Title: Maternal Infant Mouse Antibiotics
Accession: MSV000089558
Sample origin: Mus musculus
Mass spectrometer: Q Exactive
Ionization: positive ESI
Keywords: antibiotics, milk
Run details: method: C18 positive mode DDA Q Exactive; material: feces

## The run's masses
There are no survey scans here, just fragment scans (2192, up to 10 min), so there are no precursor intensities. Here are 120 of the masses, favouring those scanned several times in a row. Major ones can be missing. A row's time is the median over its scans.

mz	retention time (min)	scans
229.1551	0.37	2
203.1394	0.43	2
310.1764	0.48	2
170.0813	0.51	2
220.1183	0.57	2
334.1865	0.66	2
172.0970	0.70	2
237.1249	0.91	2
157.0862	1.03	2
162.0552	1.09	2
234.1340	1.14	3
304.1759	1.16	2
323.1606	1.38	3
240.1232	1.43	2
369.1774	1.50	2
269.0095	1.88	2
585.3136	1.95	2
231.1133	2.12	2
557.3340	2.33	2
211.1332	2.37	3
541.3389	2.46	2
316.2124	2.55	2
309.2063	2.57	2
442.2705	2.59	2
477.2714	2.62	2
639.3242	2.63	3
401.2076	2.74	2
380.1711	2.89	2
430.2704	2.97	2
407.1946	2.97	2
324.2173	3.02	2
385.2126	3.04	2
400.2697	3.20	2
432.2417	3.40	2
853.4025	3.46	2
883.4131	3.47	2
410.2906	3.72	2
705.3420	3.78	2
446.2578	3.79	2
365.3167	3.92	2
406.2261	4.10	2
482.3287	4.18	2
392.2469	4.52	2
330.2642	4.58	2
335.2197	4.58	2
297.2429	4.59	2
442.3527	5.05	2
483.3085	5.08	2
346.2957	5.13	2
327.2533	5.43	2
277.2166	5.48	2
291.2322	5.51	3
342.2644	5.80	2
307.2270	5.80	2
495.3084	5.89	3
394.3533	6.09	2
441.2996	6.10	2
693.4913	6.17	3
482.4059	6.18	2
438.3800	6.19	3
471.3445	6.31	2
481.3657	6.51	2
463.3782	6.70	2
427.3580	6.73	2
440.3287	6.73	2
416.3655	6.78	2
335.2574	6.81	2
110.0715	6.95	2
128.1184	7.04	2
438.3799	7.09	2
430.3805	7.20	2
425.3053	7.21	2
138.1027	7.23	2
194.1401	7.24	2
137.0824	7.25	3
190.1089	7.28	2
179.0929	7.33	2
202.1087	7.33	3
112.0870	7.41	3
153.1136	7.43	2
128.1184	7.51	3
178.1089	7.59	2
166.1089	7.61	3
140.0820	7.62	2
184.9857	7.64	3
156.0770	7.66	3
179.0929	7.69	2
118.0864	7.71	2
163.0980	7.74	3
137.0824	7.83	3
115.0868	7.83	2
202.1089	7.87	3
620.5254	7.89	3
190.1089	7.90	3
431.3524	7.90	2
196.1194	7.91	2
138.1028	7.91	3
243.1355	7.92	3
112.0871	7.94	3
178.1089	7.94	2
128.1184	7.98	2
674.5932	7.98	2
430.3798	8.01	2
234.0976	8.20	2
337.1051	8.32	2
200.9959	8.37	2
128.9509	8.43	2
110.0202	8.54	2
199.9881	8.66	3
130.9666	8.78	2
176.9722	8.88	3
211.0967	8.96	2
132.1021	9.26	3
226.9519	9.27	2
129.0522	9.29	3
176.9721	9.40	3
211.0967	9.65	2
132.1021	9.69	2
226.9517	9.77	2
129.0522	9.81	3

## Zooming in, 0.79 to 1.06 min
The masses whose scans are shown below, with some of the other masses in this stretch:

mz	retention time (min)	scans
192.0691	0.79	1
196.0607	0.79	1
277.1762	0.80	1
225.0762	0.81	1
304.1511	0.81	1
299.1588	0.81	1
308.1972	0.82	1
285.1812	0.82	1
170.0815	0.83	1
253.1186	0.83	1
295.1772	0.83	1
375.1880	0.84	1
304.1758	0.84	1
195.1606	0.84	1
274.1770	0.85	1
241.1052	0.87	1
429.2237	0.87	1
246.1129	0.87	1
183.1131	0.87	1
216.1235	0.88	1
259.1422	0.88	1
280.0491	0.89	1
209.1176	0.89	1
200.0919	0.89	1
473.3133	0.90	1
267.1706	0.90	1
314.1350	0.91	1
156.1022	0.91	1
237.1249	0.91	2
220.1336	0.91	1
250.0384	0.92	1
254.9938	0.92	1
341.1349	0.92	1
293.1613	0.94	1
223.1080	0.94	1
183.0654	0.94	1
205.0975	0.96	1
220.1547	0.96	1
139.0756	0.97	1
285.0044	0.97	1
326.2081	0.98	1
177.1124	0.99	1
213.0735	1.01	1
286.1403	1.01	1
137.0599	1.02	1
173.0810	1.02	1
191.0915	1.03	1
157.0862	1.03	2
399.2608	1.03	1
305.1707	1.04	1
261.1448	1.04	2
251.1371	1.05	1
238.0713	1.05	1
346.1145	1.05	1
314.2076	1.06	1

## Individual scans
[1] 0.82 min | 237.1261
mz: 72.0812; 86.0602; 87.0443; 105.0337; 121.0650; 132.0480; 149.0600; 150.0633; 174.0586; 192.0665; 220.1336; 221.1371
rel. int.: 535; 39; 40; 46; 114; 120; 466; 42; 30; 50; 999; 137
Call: Small ions: 121.0650 C8H9O+, 72.0812 C4H10N+.

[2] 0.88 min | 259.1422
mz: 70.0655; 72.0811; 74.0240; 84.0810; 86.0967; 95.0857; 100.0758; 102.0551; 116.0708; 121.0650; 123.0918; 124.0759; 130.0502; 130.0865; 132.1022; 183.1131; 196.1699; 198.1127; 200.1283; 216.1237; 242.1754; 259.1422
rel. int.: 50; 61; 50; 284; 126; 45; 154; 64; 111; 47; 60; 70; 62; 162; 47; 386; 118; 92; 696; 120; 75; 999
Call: Ion formula C13H20N2NaO2+; adduct and structure open. Another ion of the same compound would help confirm this.

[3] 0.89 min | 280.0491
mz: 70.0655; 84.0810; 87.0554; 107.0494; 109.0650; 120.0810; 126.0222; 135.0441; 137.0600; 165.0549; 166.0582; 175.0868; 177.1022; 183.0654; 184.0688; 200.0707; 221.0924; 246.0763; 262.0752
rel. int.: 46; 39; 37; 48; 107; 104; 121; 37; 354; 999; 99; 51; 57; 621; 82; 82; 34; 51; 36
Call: Tentative composition C9H14NO7S+.
Chance of each structure for C9H10O7S [M+NH4]+: 3-(3-hydroxy-5-sulfooxyphenyl)propanoic acid, O=C(O)CCc1cc(O)cc(OS(=O)(=O)O)c1 0.14; 3-(3,5-dihydroxyphenyl)-1-propanoic acid sulphate, O=C(CCc1cc(O)cc(O)c1)OS(=O)(=O)O 0.06; other 0.80

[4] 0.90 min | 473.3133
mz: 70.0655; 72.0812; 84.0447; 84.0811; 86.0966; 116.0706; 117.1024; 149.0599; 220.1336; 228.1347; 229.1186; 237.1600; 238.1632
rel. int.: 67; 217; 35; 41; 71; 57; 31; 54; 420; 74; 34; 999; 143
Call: Fragment formulas: 237.1600 C13H21N2O2+, 228.1347 C10H18N3O3+, 220.1336 C13H18NO2+, 86.0966 C5H12N+, 72.0812 C4H10N+, 70.0655 C4H8N+. Ion formula C26H41N4O4+; adduct and structure open.

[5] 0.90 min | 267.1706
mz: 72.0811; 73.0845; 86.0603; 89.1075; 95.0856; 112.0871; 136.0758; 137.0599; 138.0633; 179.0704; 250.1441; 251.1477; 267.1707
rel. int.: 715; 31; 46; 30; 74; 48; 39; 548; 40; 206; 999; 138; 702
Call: [M+H]+ of C14H22N2O3, probably COc1cc(CCC(=O)NCCCCN)ccc1O.
Chance of each structure for C14H22N2O3 [M+H]+: COc1cc(CCC(=O)NCCCCN)ccc1O 0.75; other 0.25

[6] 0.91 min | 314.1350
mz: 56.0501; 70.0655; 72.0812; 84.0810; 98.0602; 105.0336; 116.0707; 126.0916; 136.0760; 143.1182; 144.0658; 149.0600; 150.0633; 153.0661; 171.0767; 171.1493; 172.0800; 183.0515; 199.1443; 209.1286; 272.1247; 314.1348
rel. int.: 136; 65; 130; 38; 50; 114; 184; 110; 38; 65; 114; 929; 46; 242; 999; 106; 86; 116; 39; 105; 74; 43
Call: Ion C13H20N3O6+; neutral C13H19N3O6, RDBE 6; structure open.

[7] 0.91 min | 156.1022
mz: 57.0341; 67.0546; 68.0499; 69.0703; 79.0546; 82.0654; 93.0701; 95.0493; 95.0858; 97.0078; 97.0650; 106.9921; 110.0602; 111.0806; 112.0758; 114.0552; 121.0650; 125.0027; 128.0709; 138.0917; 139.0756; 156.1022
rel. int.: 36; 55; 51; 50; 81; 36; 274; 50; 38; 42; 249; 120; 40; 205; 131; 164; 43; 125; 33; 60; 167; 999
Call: Assigned product ions: 139.0756 C8H11O2+, 114.0552 C5H8NO2+, 112.0758 C6H10NO+, 111.0806 C7H11O+, 97.0650 C6H9O+, 93.0701 C7H9+. Ion formula C8H14NO2+; adduct and structure open.

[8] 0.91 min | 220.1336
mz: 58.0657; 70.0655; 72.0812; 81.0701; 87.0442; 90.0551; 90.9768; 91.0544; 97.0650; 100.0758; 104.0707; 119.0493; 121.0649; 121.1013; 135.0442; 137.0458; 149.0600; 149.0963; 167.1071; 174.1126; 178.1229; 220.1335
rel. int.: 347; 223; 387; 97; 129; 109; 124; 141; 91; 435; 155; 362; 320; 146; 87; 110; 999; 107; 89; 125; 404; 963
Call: Ion C13H18NO2+, likely [M+H]+ of C13H17NO2; structure open.

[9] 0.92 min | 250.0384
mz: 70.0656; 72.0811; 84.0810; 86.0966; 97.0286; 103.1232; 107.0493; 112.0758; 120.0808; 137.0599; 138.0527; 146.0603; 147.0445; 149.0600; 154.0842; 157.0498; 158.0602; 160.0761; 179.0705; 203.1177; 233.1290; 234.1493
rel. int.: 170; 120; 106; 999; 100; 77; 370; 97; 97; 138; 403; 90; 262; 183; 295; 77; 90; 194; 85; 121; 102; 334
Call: Formula candidates: C8H12NO6S+ 0.28. Small ions: 107.0493 C7H7O+, 97.0286 C5H5O2+, 84.0810 C5H10N+, 72.0811 C4H10N+, 70.0656 C4H8N+.

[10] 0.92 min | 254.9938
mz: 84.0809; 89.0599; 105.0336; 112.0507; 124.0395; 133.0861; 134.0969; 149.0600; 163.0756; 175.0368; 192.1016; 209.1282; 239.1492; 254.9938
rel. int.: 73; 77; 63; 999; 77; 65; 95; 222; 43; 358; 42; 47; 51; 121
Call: Tentative composition C8H8NaO6S+.

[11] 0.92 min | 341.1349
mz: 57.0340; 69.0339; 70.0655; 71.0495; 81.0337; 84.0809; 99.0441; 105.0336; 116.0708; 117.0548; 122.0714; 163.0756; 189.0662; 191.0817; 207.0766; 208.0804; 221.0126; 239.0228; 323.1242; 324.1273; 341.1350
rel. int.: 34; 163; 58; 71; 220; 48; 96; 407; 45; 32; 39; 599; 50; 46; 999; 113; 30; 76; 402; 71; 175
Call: Assigned product ions: 207.0766 C10H11N2O3+, 163.0756 C10H11O2+. Ion C15H21N2O7+, likely [M+H]+ of C15H20N2O7; structure open.
Chance of each structure for C15H20N2O7 [M+H]+: Cc1cc2[nH]c(=O)c(=O)n(CC(O)C(O)C(O)CO)c2cc1CO (in silico) 0.09; Cc1cc2[nH]c(=O)c(=O)n(CC(O)C(O)C(O)CO)c2c(O)c1C (in silico) 0.03; other 0.88

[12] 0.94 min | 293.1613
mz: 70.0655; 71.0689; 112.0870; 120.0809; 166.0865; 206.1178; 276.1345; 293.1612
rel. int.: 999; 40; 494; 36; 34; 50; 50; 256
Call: Tentative composition C14H21N4O3+.

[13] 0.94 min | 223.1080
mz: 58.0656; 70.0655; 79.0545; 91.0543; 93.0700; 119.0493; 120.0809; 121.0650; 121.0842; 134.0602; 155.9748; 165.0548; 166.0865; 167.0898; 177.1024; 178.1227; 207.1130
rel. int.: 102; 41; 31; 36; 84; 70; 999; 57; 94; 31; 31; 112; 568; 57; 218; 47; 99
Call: Fragment formulas: 177.1024 C10H13N2O+, 166.0865 C9H12NO2+, 165.0548 C9H9O3+, 120.0809 C8H10N+. C11H14N2O3, seen as [M+H]+. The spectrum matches Glycyl-L-phenylalanine, NCC(=O)NC(Cc1ccccc1)C(=O)O (MSI level 2).

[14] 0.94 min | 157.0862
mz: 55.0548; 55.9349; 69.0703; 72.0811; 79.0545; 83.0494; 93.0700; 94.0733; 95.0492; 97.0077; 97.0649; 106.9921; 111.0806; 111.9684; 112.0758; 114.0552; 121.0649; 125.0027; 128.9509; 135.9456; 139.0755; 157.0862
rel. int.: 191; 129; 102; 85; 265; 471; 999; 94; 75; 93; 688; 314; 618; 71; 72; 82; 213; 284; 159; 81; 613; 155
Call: Ion formula C8H13O3+; adduct and structure open.

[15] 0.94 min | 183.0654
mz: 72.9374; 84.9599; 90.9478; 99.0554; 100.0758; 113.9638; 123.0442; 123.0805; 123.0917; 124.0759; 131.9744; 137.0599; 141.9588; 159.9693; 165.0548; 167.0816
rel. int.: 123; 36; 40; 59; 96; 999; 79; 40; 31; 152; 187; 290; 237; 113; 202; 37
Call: Ion C9H11O4+, likely [M+H]+ of C9H10O4; structure open. Some main peaks are unassigned, so the spectrum may be mixed.

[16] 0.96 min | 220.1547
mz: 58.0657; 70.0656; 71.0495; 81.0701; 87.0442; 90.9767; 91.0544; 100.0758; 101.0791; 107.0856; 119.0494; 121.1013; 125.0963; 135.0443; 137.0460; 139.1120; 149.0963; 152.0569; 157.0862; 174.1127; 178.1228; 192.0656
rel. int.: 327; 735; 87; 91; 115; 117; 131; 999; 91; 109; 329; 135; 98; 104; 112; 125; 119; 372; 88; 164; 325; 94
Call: Fragments: 174.1127 C8H16NO3+, 149.0963 C10H13O+, 139.1120 C9H15O+, 119.0494 C8H7O+, 91.0544 C7H7+, 87.0442 C4H7O2+. Ion formula C10H22NO4+; adduct and structure open.

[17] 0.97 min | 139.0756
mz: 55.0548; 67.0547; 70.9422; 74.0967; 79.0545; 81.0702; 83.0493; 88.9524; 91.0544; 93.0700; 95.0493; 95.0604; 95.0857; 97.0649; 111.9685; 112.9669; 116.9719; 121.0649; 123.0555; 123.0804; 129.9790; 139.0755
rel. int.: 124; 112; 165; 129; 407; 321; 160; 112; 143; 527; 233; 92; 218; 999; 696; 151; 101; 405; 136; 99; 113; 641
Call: Peaks explained: 97.0649 C6H9O+, 93.0700 C7H9+. Ion formula C8H11O2+; adduct and structure open.

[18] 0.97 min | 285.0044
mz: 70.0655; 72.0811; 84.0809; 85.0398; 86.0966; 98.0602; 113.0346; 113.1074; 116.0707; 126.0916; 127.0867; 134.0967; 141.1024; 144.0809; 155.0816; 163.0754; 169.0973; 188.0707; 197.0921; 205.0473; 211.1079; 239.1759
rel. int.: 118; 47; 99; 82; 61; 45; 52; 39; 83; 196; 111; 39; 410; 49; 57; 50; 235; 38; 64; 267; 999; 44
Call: Precursor loses SO3 to 205.0473. Small ions: 85.0398 C3H5N2O+, 84.0809 C5H10N+, 70.0655 C4H8N+.

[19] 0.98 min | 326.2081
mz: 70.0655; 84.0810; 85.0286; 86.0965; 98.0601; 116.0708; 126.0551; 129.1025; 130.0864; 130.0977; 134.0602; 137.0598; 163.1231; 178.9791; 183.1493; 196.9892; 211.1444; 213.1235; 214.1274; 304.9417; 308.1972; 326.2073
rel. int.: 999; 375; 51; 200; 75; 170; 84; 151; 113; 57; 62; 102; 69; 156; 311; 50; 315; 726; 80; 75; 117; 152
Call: [M+H]+ of C16H27N3O4; a weak lead is Ile-Pro-Pro, CCC(C)C(N)C(=O)N1CCCC1C(=O)N1CCCC1C(=O)O or something close to it. Class: Polypeptides.

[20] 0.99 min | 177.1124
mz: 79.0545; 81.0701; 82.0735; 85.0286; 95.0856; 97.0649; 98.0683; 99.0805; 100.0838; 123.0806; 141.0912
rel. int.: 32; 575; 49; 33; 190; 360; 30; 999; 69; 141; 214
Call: Fragment formulas: 141.0912 C8H13O2+, 99.0805 C6H11O+, 97.0649 C6H9O+, 81.0701 C6H9+. Ion C8H17O4+, likely [M+H]+ of C8H16O4; structure open.

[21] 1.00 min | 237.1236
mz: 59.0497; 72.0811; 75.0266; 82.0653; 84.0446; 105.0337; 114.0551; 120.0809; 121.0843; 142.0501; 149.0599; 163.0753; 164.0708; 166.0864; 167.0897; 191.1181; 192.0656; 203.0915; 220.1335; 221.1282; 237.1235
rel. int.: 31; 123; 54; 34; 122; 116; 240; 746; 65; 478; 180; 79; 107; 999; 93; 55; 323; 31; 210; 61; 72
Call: [M+H]+ of C12H16N2O3; a weak lead is Ala-phe, CC(N)C(=O)NC(Cc1ccccc1)C(=O)O or something close to it. Class: Carboxylic acids and derivatives.
Chance of each structure for C12H16N2O3 [M+H]+: Ala-phe, CC(N)C(=O)NC(Cc1ccccc1)C(=O)O 0.10; other 0.90

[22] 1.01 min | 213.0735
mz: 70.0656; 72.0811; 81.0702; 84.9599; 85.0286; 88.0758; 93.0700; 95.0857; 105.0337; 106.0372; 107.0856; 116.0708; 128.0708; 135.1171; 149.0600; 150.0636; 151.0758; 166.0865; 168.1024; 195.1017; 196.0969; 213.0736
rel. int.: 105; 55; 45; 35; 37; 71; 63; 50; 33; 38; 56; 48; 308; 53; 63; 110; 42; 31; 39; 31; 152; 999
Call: Small ions: 85.0286 C4H5O2+, 81.0702 C6H9+, 70.0656 C4H8N+.

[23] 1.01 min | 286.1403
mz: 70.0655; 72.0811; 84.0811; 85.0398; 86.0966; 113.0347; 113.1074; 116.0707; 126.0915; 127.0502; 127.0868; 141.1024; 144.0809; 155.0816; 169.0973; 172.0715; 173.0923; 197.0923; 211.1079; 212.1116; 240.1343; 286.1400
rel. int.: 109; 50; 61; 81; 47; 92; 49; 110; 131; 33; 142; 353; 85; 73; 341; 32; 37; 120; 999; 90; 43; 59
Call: Assigned product ions: 211.1079 C10H15N2O3+, 141.1024 C7H13N2O+. Ion C12H20N3O5+, likely [M+H]+ of C12H19N3O5; structure open.
Chance of each structure for C12H19N3O5 [M+H]+: CC(C)CC1NC(=O)C(CC(=O)NCC(=O)O)NC1=O (in silico) 0.20; other 0.80

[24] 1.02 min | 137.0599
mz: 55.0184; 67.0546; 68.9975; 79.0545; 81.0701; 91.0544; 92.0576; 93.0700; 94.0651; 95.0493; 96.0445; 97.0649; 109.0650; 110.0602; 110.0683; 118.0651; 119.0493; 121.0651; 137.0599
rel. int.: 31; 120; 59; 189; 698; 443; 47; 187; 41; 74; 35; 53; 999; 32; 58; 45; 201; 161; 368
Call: Assigned product ions: 109.0650 C7H9O+, 81.0701 C6H9+. Ion formula C8H9O2+; adduct and structure open.

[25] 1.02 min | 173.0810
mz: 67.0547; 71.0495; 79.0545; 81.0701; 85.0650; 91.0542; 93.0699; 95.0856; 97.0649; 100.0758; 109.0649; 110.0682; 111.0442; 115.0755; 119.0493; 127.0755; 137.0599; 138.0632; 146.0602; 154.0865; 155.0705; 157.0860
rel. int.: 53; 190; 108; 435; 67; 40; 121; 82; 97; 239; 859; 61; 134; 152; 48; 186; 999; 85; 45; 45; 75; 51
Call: Ion formula C8H13O4+; adduct and structure open.

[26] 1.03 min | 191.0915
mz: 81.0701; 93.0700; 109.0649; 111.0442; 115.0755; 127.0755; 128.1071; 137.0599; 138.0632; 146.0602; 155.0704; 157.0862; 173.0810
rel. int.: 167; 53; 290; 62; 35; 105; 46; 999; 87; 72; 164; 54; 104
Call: Ion C8H15O5+, likely [M+H]+ of C8H14O5; structure open.

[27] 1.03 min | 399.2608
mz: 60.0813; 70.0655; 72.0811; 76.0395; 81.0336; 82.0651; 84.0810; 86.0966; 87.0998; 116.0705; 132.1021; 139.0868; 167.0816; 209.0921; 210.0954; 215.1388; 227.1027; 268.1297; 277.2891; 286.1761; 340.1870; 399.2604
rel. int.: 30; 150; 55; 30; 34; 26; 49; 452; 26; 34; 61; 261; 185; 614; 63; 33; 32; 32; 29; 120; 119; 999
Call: Formula candidates: C19H35N4O5+ 0.55. The first would be C19H34N4O5 as [M+H]+. Assuming C19H35N4O5+: assigned ions: 286.1761 C13H24N3O4+, 209.0921 C10H13N2O3+, 167.0816 C8H11N2O2+, 139.0868 C7H11N2O+, 86.0966 C5H12N+, 70.0655 C4H8N+. Precursor loses C3H9N to 340.1870.

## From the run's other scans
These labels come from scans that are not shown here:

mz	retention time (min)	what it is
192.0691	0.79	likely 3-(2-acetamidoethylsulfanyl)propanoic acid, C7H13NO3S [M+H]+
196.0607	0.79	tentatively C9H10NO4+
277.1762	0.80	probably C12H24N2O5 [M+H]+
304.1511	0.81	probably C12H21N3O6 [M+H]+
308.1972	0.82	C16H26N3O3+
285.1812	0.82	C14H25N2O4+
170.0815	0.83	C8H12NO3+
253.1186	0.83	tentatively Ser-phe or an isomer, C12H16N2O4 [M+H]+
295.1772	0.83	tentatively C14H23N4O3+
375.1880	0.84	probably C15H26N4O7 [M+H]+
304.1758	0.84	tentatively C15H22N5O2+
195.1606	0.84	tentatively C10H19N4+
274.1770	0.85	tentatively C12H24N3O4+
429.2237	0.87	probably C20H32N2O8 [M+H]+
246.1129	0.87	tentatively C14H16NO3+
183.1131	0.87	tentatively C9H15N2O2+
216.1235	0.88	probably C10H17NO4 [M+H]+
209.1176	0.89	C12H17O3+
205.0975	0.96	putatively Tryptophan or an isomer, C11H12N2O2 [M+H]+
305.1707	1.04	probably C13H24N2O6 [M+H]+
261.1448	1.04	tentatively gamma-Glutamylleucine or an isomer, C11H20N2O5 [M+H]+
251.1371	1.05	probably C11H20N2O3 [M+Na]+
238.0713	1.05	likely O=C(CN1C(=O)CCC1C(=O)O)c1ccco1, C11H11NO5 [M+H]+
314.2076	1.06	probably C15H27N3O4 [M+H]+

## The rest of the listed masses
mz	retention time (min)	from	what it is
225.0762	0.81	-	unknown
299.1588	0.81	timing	probably [M+Na]+ of the molecule that gives 277.1762 (C12H24N2O5)
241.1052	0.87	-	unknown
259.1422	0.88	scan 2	probably C13H20N2NaO2+
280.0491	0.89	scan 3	tentatively C9H14NO7S+
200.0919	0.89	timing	probably [M+NH4]+ of the molecule that gives 183.0654 (C9H10O4)
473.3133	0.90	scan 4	C26H41N4O4+
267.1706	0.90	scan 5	likely COc1cc(CCC(=O)NCCCCN)ccc1O, C14H22N2O3 [M+H]+
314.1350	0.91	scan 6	C13H20N3O6+
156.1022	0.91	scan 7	C8H14NO2+
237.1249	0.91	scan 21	tentatively Ala-phe or an isomer, C12H16N2O3 [M+H]+
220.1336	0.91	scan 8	probably C13H17NO2 [M+H]+
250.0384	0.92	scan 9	unknown
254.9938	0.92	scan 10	tentatively C8H8NaO6S+
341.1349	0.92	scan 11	probably C15H20N2O7 [M+H]+
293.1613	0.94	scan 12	tentatively C14H21N4O3+
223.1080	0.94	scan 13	putatively Glycyl-L-phenylalanine, C11H14N2O3 [M+H]+
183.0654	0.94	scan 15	probably C9H10O4 [M+H]+ (the spectrum may be mixed)
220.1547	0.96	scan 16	C10H22NO4+
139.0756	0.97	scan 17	C8H11O2+
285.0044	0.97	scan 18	unknown
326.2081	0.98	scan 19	tentatively Ile-Pro-Pro or an isomer, C16H27N3O4 [M+H]+
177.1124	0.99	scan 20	probably C8H16O4 [M+H]+
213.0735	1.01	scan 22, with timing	probably [M+Na]+ of the molecule that gives 191.0915 (C8H14O5)
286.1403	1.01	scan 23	probably C12H19N3O5 [M+H]+
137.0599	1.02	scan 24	C8H9O2+
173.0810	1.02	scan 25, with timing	probably [M+H-H2O]+ of the molecule that gives 191.0915 (C8H14O5)
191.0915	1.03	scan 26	probably C8H14O5 [M+H]+
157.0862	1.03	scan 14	C8H13O3+
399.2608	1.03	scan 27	unknown
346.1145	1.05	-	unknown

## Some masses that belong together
- At 0.80 min, 2 masses probably come from one molecule, C12H24N2O5: 277.1762 [M+H]+ and 299.1588 [M+Na]+.
- At 0.94 min, 2 masses probably come from one molecule, C9H10O4: 183.0654 [M+H]+ and 200.0919 [M+NH4]+.
- At 1.03 min, 3 masses probably come from one molecule, C8H14O5: 191.0915 [M+H]+, 213.0735 [M+Na]+ and 173.0810 [M+H-H2O]+.